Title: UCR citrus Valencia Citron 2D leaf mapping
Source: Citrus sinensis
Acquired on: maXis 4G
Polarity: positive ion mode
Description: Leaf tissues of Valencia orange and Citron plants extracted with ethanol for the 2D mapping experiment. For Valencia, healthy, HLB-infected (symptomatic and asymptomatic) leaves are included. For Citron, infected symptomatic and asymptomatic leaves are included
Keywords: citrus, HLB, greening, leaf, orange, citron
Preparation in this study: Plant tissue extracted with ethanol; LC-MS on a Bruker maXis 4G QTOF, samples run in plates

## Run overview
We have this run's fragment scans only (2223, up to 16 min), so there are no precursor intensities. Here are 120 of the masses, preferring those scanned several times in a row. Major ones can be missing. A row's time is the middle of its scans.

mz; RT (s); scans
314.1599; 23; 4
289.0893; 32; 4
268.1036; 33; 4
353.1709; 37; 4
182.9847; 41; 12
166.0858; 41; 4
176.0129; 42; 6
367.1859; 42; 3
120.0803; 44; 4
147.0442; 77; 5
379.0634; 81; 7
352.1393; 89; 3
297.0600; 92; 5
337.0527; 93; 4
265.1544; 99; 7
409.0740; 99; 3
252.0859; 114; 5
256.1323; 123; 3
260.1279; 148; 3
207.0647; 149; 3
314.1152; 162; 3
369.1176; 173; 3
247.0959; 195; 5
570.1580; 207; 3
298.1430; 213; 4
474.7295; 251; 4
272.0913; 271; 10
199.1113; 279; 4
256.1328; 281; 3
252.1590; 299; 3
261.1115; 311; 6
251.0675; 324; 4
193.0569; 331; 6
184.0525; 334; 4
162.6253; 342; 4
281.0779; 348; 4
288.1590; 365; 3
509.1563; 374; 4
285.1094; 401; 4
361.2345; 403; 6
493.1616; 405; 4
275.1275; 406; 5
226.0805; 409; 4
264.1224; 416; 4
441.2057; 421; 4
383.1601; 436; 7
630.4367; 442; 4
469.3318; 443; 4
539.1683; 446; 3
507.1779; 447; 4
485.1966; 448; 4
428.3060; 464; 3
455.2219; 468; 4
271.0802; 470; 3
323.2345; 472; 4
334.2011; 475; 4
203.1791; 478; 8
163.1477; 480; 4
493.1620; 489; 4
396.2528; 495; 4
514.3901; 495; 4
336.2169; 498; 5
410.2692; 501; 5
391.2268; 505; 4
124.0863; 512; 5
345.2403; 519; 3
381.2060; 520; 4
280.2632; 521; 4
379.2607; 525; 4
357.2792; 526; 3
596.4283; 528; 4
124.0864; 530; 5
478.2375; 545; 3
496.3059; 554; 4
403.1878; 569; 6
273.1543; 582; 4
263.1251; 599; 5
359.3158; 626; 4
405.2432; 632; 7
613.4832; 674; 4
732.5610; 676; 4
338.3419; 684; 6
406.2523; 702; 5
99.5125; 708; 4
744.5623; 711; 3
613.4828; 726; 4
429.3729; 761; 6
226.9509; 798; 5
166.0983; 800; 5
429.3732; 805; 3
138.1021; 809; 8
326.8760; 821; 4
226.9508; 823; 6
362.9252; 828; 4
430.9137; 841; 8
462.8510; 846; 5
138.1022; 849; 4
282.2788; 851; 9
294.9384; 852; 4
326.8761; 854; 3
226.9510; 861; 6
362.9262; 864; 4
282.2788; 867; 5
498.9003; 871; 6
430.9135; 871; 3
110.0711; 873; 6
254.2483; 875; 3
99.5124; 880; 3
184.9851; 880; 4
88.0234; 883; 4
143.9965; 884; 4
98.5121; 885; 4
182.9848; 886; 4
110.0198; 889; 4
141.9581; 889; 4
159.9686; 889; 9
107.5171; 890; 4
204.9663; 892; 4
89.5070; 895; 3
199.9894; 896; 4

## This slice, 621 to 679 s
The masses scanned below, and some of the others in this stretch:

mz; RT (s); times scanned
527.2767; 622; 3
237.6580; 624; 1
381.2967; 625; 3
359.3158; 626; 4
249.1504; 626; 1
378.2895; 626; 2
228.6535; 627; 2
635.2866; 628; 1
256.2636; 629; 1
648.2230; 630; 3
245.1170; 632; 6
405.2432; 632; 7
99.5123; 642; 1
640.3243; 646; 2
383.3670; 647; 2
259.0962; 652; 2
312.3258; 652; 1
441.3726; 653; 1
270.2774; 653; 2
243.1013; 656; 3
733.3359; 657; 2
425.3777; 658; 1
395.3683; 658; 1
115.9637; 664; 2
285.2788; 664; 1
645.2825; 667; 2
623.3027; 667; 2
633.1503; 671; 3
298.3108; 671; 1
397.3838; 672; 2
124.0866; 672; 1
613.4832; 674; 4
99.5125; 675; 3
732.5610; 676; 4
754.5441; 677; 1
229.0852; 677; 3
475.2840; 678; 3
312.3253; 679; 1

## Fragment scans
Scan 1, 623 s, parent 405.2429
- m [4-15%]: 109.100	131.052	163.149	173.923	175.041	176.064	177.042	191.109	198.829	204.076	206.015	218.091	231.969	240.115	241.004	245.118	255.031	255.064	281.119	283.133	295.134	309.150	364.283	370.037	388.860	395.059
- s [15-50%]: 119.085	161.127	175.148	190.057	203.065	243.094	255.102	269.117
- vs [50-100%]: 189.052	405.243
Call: Low-mass fragments fit 119.085 C9H11+, 109.100 C8H13+. Formula: undetermined. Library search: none.

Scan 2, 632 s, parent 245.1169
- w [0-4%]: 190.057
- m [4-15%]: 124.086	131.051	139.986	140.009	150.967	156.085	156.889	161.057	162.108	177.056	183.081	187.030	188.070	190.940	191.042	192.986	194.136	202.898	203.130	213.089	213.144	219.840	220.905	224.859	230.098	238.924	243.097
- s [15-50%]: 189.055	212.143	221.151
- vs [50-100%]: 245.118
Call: Best ion formula, uncertain: C15H17O3+.

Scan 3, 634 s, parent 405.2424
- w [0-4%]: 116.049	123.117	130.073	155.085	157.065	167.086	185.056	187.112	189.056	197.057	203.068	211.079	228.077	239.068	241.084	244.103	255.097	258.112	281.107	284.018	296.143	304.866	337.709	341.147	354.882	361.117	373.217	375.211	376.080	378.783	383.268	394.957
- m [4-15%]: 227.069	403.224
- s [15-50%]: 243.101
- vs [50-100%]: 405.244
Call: Low-mass fragments fit 155.085 C12H11+, 123.117 C9H15+, 116.049 C8H6N+. Formula: undetermined. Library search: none.

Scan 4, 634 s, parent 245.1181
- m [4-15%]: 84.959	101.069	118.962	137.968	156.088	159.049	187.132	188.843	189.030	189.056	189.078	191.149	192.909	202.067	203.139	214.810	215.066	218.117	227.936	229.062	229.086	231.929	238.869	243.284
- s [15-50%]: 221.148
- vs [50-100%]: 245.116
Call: Ion formula C15H17O3+; adduct and structure open. This scan alone may not settle the call. Some main peaks are unassigned, so the spectrum may be mixed.

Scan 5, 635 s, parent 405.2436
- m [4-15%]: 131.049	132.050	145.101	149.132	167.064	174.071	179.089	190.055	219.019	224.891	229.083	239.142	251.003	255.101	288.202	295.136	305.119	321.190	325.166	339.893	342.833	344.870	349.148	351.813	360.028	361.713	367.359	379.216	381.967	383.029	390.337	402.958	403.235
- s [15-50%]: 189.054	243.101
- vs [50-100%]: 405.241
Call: Low-mass fragments fit 149.132 C11H17+, 145.101 C11H13+. Formula: undetermined. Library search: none.

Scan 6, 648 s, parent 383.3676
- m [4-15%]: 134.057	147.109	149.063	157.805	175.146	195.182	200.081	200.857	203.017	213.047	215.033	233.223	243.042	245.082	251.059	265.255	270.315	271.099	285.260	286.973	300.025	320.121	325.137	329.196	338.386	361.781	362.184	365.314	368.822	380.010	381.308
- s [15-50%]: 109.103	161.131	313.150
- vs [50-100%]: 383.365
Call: Best ion formula, uncertain: C28H47+. This scan alone may not settle the call.

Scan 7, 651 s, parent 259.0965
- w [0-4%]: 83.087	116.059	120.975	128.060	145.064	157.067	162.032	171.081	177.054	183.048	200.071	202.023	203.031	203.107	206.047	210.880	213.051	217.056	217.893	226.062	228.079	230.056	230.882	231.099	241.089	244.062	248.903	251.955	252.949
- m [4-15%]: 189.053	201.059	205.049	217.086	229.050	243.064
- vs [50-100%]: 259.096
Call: Ion C15H15O4+, likely [M+H]+ of C15H14O4; structure open.

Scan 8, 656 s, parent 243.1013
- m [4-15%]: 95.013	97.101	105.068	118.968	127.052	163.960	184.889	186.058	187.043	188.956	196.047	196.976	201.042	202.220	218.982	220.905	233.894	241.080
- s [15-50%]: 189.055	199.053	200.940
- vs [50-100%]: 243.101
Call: Best ion formula, uncertain: C15H15O3+. This scan alone may not settle the call.

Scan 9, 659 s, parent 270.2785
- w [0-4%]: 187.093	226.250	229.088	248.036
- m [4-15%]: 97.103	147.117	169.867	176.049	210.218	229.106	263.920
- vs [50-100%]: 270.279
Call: Best ion formula, uncertain: C17H36NO+. This scan alone may not settle the call.

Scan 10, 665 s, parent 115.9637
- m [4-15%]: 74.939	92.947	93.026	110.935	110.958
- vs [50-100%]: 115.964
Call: Likely inorganic or metal-containing ion. Confidence 0.65.

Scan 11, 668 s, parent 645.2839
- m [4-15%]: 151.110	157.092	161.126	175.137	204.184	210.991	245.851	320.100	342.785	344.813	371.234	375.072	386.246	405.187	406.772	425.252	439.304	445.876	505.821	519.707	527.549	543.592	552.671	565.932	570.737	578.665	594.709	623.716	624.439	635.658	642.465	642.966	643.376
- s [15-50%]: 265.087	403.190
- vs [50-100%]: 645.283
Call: Best ion formula, uncertain: C39H42NaO7+. This ion alone may not settle the call.

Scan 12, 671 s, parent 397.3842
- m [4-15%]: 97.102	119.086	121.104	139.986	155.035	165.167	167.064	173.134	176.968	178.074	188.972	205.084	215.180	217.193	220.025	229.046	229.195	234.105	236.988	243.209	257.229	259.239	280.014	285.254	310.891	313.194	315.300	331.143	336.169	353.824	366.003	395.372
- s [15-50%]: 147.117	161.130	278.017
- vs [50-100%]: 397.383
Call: Best ion formula, uncertain: C29H49+. This scan alone may not settle the call.

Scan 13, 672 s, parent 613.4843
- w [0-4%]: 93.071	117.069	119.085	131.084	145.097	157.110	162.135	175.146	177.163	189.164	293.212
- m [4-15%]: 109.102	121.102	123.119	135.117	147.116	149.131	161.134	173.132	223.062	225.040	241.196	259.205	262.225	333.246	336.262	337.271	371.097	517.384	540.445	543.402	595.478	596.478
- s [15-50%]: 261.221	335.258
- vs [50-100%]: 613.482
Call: Ion C39H65O5+, likely [M+H]+ of C39H64O5; structure open. Confidence 0.92. Likely class: Glycerolipids.
Assigned peaks: 117.069: C9H9+ | 119.085: C9H11+ | 121.102: C9H13+ | 135.117: C10H15+ | 147.116: C11H15+ | 149.131: C11H17+ | 173.132: C13H17+ | 177.163: C13H21+ | 189.164: C14H21+ | 259.205: C18H27O+ | 261.221: C18H29O+ | 335.258: C21H35O3+ | 337.271: C21H37O3+ | 517.384: C32H53O5+ | 543.402: C34H55O5+ | 596.478: C39H64O4+• | 613.482: C39H65O5+ (precursor)

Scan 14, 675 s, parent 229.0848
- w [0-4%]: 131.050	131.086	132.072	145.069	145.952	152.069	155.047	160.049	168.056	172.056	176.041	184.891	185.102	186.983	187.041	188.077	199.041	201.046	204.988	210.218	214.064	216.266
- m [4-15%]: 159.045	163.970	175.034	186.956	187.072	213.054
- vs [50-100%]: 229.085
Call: Best ion formula, uncertain: C14H13O3+.

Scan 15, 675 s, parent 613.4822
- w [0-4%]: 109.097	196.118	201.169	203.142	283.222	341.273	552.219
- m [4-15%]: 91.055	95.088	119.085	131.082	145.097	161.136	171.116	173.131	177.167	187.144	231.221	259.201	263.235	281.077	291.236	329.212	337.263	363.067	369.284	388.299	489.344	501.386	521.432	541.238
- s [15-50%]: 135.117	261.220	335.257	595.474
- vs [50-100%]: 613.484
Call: Best ion formula, uncertain: C39H65O5+.

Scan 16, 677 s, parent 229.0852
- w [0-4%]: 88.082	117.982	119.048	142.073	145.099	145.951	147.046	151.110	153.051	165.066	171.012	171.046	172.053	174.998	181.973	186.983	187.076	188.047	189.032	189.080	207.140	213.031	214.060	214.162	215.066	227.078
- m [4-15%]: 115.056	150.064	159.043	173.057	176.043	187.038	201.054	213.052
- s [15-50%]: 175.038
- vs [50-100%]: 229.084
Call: Ion formula C14H13O3+; adduct and structure open.

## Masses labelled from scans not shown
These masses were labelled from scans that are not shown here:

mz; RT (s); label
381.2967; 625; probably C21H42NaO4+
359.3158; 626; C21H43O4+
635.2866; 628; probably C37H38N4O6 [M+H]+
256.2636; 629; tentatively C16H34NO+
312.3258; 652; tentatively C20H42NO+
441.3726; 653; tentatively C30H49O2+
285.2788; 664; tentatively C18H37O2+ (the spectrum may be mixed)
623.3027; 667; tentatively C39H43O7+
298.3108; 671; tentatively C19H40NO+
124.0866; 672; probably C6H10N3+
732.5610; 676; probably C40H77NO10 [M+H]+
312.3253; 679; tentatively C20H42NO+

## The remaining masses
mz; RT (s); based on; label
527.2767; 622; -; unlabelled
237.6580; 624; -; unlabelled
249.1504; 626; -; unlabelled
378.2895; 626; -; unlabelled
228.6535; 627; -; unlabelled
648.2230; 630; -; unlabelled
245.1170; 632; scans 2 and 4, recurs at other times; tentatively C15H17O3+ (perhaps background, or a peak's tail)
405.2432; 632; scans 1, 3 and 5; unlabelled
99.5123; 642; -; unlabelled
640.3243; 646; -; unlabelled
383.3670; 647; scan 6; tentatively C28H47+
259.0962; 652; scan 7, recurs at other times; probably C15H14O4 [M+H]+ (perhaps background, or a peak's tail)
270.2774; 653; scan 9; tentatively C17H36NO+
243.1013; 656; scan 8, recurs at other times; tentatively C15H15O3+ (perhaps background, or a peak's tail)
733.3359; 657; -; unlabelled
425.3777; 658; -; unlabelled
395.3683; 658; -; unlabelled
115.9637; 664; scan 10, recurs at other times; probably an inorganic or metal-containing ion (perhaps background, or a peak's tail)
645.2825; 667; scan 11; tentatively C39H42NaO7+
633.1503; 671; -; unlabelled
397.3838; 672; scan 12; tentatively C29H49+
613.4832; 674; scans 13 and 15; probably C39H64O5 [M+H]+
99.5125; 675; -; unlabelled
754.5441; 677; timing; probably [M+Na]+ of the molecule that gives 732.5610 (C40H77NO10)
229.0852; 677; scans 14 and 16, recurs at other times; tentatively C14H13O3+ (perhaps background, or a peak's tail)
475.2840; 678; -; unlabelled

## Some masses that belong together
- At 676 s, 2 masses probably come from one molecule, C40H77NO10: 732.5610 [M+H]+ and 754.5441 [M+Na]+.